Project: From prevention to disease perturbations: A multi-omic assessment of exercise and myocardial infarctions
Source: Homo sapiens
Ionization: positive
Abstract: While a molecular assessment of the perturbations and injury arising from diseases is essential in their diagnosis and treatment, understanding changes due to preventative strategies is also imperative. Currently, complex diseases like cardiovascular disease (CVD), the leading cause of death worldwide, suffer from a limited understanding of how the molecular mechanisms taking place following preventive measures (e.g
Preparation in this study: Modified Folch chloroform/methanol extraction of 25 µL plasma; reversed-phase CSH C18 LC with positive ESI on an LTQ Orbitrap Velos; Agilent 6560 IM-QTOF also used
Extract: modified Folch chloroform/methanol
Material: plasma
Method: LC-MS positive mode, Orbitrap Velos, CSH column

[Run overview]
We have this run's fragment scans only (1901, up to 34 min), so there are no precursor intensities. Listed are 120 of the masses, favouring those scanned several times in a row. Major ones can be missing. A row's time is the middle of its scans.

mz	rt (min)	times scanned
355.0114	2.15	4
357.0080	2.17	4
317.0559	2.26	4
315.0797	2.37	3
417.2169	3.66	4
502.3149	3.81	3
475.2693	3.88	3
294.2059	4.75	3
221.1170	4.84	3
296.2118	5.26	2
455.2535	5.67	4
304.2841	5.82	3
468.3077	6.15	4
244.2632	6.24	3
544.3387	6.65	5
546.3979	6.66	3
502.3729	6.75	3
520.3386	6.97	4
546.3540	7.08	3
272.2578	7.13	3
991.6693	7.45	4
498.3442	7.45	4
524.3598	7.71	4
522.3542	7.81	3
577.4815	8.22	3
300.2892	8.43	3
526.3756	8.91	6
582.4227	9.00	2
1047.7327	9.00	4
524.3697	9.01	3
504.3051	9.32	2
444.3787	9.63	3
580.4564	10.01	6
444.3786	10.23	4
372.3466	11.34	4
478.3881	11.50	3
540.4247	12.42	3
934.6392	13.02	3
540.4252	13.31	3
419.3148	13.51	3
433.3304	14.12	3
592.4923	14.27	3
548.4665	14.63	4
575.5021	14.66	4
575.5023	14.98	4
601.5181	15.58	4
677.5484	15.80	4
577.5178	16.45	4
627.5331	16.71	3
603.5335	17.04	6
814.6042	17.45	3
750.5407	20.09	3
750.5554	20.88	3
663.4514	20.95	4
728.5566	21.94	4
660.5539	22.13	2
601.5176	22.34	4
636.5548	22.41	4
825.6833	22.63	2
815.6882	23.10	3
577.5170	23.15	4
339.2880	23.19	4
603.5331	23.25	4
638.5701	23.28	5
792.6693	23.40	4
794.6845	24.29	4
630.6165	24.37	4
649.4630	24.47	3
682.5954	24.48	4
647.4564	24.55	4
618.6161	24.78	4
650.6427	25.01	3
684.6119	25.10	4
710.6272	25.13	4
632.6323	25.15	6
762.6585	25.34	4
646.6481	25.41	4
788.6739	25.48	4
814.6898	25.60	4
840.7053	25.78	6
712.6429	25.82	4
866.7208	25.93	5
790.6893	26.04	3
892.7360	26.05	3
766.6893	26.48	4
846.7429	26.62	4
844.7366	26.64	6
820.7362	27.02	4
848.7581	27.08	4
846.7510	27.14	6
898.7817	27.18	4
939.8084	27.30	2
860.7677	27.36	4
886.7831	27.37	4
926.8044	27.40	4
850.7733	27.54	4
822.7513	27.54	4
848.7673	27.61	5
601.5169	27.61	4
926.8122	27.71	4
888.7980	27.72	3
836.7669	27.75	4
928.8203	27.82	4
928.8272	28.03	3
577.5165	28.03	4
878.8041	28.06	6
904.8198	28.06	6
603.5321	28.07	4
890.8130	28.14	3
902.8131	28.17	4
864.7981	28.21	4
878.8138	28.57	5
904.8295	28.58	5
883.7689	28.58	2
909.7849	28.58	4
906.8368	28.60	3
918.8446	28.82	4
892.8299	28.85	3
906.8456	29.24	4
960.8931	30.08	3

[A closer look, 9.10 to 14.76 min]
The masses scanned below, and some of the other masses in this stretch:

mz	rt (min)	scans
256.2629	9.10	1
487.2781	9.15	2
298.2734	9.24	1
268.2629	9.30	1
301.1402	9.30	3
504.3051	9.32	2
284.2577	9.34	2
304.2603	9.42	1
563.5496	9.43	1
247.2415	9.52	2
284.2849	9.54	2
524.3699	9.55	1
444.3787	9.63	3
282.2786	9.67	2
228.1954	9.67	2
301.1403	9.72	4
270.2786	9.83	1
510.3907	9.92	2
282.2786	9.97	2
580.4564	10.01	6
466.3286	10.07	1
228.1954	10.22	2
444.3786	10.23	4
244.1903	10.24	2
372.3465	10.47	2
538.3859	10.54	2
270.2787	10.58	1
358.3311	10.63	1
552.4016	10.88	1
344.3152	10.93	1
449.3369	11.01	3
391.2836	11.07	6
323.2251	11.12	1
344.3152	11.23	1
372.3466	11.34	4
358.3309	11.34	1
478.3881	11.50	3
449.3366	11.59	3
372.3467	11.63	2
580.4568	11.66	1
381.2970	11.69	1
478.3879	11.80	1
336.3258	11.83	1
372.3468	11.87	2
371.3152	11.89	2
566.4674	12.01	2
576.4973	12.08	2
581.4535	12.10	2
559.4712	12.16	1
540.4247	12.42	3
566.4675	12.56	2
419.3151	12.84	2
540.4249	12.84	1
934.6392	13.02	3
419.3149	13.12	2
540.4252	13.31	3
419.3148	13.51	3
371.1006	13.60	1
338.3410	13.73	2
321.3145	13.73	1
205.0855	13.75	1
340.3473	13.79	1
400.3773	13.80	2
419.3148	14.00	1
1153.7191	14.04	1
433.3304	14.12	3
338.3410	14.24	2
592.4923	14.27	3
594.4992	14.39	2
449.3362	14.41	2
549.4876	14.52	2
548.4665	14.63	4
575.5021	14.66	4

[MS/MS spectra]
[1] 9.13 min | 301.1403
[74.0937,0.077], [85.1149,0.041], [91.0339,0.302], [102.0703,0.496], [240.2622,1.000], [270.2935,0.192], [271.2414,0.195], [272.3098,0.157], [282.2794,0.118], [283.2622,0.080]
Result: Best ion formula, uncertain: C16H22NaO4+. A better scan would help confirm this. Much of the strong signal is not assigned to this ion.

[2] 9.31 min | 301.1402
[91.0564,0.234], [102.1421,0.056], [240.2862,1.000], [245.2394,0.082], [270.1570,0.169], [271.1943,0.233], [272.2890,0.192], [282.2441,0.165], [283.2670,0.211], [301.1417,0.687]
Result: Best ion formula, uncertain: C16H22NaO4+. A better scan would help confirm this.

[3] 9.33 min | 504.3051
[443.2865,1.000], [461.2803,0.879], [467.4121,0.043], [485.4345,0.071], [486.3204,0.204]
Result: Best ion formula, uncertain: C23H48NNaO7P+. A better scan would help confirm this. Much of the strong signal is not assigned to this ion.

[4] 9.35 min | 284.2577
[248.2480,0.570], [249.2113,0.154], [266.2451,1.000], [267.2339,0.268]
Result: Best ion formula, uncertain: C17H34NO2+.

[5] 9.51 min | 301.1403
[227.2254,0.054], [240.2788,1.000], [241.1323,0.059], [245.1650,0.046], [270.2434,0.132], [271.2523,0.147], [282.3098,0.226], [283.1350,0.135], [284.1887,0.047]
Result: Best ion formula, uncertain: C16H22NaO4+. A better scan would help confirm this.

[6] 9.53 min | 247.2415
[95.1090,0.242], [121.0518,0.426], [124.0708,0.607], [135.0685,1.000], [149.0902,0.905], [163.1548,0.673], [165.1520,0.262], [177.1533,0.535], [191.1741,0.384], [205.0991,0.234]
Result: Best ion formula, uncertain: C18H31+. A better scan would help confirm this. Much of the strong signal is not assigned to this ion.

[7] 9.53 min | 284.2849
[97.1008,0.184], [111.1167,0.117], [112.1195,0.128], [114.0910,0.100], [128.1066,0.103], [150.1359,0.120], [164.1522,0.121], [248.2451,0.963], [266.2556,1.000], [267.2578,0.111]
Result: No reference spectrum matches. No confident formula.

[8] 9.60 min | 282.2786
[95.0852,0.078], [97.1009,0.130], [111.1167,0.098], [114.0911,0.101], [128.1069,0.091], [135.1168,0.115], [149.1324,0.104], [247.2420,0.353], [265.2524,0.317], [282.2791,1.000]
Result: Tentatively the lipid FA 18:1 amide (C18H35NO, [M+H]+). (p = 0.61).
Fragment ions:
- 282.2791: C18H36NO+ (precursor)
- 265.2524: C18H33O+ (NH3 lost)
- 247.2420: C18H31+ (H2O + NH3 lost)
- 149.1324: C11H17+
- 135.1168: C10H15+
- 128.1069: C7H14NO+
- 114.0911: C6H12NO+
- 111.1167: C8H15+
- 97.1009: C7H13+
- 95.0852: C7H11+

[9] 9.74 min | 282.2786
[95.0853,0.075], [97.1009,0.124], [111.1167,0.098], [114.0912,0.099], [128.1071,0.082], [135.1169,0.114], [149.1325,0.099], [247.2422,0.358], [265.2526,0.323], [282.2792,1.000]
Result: Tentatively the lipid FA 18:1 amide (C18H35NO, [M+H]+). (p = 0.61).
Fragment ions:
- 282.2792: C18H36NO+ (precursor)
- 265.2526: C18H33O+ (NH3 lost)
- 247.2422: C18H31+ (H2O + NH3 lost)
- 149.1325: C11H17+
- 135.1169: C10H15+
- 128.1071: C7H14NO+
- 114.0912: C6H12NO+
- 111.1167: C8H15+
- 97.1009: C7H13+
- 95.0853: C7H11+

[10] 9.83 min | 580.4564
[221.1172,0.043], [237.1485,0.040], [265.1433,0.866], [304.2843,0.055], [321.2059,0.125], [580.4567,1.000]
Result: Best ion formula, uncertain: C34H62NO6+. A better scan would help confirm this. (p = 0.68).
Fragment ions:
- 580.4567: C34H62NO6+ (precursor)
- 321.2059: C19H29O4+
- 304.2843: C17H38NO3+
- 265.1433: C15H21O4+
- 237.1485: C14H21O3+
- 221.1172: C13H17O3+

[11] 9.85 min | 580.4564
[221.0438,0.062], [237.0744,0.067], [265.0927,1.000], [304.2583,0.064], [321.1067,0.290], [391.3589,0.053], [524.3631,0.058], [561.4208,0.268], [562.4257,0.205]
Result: Best ion formula, uncertain: C34H62NO6+. A better scan would help confirm this.

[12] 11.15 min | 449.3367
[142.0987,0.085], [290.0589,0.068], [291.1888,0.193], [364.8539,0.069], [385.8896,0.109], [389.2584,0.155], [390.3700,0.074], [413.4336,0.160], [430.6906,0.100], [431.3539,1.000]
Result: Best ion formula, uncertain: C26H45N2O4+. A better scan would help confirm this. Much of the strong signal is not assigned to this ion.

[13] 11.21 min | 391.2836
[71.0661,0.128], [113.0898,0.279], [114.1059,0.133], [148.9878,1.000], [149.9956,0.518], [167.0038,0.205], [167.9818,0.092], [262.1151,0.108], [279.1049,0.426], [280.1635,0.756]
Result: Best ion formula, uncertain: C24H39O4+. A better scan would help confirm this. Much of the strong signal is not assigned to this ion.

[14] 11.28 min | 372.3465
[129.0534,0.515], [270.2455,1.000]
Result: Best ion formula, uncertain: C22H46NO3+. Much of the strong signal is not assigned to this ion.

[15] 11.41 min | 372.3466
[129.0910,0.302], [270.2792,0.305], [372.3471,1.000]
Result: Ion formula C22H46NO3+; adduct and structure open. A better scan would help confirm this. (p = 0.92).
Fragment ions:
- 372.3471: C22H46NO3+ (precursor)
- 270.2792: C17H36NO+
- 129.0910: C7H13O2+

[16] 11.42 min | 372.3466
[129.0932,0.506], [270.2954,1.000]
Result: Best ion formula, uncertain: C22H46NO3+. A better scan would help confirm this. Much of the strong signal is not assigned to this ion.

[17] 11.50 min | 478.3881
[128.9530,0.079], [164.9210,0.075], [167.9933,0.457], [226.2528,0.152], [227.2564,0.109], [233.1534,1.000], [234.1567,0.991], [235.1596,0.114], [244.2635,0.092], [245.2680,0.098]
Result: Best ion formula, uncertain: C29H52NO4+. A better scan would help confirm this.

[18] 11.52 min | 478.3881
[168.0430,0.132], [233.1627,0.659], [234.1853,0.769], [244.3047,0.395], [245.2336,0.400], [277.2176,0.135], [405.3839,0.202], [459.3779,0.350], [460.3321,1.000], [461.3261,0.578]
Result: Best ion formula, uncertain: C29H52NO4+.

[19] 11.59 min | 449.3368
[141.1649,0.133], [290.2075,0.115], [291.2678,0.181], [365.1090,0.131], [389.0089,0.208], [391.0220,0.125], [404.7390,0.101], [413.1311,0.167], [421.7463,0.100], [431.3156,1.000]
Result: Best ion formula, uncertain: C26H45N2O4+. A better scan would help confirm this. Much of the strong signal is not assigned to this ion.

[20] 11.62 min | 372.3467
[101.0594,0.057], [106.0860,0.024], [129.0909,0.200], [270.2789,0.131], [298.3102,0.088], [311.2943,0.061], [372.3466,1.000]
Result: Best ion formula, uncertain: C22H46NO3+. A better scan would help confirm this. (p = 0.75).
Fragment ions:
- 372.3466: C22H46NO3+ (precursor)
- 311.2943: C20H39O2+ (C2H7NO lost)
- 298.3102: C19H40NO+ (C3H6O2 lost)
- 270.2789: C17H36NO+
- 129.0909: C7H13O2+
- 106.0860: C4H12NO2+
- 101.0594: C5H9O2+

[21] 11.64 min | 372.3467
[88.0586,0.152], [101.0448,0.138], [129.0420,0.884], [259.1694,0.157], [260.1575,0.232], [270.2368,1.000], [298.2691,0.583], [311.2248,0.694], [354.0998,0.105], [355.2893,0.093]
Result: Ion formula C22H46NO3+; adduct and structure open. A better scan would help confirm this. Much of the strong signal is not assigned to this ion.

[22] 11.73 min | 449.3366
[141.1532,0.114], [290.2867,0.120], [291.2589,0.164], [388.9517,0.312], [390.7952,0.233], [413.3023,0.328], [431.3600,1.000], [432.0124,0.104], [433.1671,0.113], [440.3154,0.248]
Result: Best ion formula, uncertain: C26H45N2O4+. A better scan would help confirm this. Much of the strong signal is not assigned to this ion.

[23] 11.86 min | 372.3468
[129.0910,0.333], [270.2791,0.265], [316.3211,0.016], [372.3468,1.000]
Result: Best ion formula, uncertain: C22H46NO3+. (p = 0.88).
Fragment ions:
- 372.3468: C22H46NO3+ (precursor)
- 316.3211: C19H42NO2+ (C3H4O lost)
- 270.2791: C17H36NO+
- 129.0910: C7H13O2+

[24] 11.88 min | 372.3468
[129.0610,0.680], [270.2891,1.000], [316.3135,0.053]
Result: Best ion formula, uncertain: C22H46NO3+. A better scan would help confirm this.

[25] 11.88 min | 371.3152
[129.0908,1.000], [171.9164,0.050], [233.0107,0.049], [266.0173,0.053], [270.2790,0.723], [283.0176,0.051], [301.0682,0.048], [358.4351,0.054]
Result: Best ion formula, uncertain: C22H43O4+. (p = 0.64).
Fragment ions:
- 129.0908: C7H13O2+

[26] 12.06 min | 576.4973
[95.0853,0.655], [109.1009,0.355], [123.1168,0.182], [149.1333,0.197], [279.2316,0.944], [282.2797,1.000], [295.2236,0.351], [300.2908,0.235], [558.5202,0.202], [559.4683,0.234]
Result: Best ion formula, uncertain: C36H66NO4+. (p = 0.85).
Fragment ions:
- 282.2797: C18H36NO+
- 279.2316: C18H31O2+
- 149.1333: C11H17+
- 123.1168: C9H15+
- 109.1009: C8H13+
- 95.0853: C7H11+

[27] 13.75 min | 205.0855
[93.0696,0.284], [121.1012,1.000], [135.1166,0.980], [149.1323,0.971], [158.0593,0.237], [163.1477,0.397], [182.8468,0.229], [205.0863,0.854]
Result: Ion formula C12H13O3+; adduct and structure open. A better scan would help confirm this.

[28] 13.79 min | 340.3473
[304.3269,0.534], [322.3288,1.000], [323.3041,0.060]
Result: Best ion formula, uncertain: C22H44NO+. The selected precursor is its M+2 isotope peak.

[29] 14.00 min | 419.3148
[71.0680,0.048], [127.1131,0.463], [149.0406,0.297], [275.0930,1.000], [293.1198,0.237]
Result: Ion formula C26H43O4+; adduct and structure open. A better scan would help confirm this. Much of the strong signal is not assigned to this ion.

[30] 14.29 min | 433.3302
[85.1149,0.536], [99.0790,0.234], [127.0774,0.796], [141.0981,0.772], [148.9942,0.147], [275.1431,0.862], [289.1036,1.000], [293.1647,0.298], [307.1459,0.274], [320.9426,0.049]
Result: Best ion formula, uncertain: C27H45O4+. A better scan would help confirm this. Much of the strong signal is not assigned to this ion.

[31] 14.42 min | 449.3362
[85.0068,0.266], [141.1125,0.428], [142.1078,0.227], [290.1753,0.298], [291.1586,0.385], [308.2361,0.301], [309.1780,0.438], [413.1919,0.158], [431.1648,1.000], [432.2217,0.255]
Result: Best ion formula, uncertain: C26H45N2O4+. A better scan would help confirm this.

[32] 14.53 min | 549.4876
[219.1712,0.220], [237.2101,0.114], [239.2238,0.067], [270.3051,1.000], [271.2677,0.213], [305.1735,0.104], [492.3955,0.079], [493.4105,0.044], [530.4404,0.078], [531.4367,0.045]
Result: Ion formula C35H65O4+; adduct and structure open. A better scan would help confirm this.

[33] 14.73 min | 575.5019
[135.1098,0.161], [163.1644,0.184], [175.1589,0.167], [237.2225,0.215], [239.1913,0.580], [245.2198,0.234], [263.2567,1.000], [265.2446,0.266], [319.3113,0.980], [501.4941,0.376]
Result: Best ion formula, uncertain: C37H67O4+. Much of the strong signal is not assigned to this ion.

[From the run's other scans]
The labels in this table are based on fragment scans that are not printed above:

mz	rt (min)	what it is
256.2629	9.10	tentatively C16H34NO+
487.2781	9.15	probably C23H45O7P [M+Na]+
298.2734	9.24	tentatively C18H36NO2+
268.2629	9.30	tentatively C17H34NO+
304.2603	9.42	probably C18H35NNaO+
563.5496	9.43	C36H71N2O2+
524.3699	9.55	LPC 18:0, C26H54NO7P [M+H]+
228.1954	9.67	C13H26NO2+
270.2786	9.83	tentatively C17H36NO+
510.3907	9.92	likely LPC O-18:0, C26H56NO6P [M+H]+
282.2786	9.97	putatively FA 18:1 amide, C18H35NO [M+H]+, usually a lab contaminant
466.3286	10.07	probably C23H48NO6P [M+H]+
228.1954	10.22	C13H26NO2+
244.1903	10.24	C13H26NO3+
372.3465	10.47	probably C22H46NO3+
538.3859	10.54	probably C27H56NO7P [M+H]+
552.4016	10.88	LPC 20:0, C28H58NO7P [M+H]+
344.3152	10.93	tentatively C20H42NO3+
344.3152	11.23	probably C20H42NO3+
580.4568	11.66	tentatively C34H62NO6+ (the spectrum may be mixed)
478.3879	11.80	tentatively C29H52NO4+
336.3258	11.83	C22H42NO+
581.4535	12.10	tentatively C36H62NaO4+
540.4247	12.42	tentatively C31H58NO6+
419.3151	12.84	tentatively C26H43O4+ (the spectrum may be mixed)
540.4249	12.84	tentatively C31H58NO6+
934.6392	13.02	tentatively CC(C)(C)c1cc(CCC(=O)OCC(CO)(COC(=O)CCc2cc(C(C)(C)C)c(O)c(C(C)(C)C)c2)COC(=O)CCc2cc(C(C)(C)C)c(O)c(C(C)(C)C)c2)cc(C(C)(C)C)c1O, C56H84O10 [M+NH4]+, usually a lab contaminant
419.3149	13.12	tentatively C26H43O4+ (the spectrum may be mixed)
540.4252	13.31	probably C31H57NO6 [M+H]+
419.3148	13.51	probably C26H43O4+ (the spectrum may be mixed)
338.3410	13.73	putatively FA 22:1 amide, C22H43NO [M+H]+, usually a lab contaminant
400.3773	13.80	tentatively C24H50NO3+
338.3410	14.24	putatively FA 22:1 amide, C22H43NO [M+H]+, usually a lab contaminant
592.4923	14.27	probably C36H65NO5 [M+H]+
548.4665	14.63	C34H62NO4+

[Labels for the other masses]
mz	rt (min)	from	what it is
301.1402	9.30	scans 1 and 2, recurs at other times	tentatively C16H22NaO4+ (the spectrum may be mixed) (perhaps background, or a peak's tail)
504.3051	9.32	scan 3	tentatively C23H48NNaO7P+ (the spectrum may be mixed)
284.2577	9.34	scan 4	tentatively C17H34NO2+
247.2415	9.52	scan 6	tentatively C18H31+ (the spectrum may be mixed)
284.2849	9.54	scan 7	unlabelled
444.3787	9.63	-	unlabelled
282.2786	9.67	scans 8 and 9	tentatively FA 18:1 amide, C18H35NO [M+H]+, usually a lab contaminant
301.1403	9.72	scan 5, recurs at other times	tentatively C16H22NaO4+ (perhaps background, or a peak's tail)
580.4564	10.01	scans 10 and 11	tentatively C34H62NO6+
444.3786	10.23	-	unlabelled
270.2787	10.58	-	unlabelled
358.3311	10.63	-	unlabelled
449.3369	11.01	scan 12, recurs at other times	tentatively C26H45N2O4+ (the spectrum may be mixed) (perhaps background, or a peak's tail)
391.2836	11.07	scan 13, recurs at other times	tentatively C24H39O4+ (the spectrum may be mixed) (perhaps background, or a peak's tail)
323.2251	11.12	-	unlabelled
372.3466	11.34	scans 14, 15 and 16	tentatively C22H46NO3+ (the spectrum may be mixed)
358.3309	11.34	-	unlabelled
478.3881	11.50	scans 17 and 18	tentatively C29H52NO4+
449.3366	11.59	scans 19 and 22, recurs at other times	tentatively C26H45N2O4+ (the spectrum may be mixed) (perhaps background, or a peak's tail)
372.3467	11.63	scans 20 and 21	tentatively C22H46NO3+
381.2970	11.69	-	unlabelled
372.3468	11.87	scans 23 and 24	tentatively C22H46NO3+
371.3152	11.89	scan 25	tentatively C22H43O4+
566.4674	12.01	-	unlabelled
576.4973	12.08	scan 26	tentatively C36H66NO4+
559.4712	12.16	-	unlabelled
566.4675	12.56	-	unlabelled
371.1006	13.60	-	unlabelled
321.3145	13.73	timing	probably [M+H-NH3]+ of the molecule that gives 338.3410 (putatively FA 22:1 amide), usually a lab contaminant
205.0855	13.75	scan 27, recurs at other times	probably C12H13O3+ (perhaps background, or a peak's tail)
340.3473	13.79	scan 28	perhaps an isotope peak of C22H44NO+
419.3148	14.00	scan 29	probably C26H43O4+ (the spectrum may be mixed)
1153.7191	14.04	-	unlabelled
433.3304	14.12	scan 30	tentatively C27H45O4+ (the spectrum may be mixed)
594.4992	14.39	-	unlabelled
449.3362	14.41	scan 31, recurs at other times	tentatively C26H45N2O4+ (perhaps background, or a peak's tail)
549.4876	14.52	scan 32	probably C35H65O4+
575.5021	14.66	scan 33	tentatively C37H67O4+ (the spectrum may be mixed)

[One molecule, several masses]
- At 13.73 min, 2 masses probably come from one molecule, putatively FA 22:1 amide (C22H43NO), usually a lab contaminant: 338.3410 [M+H]+ and 321.3145 [M+H-NH3]+.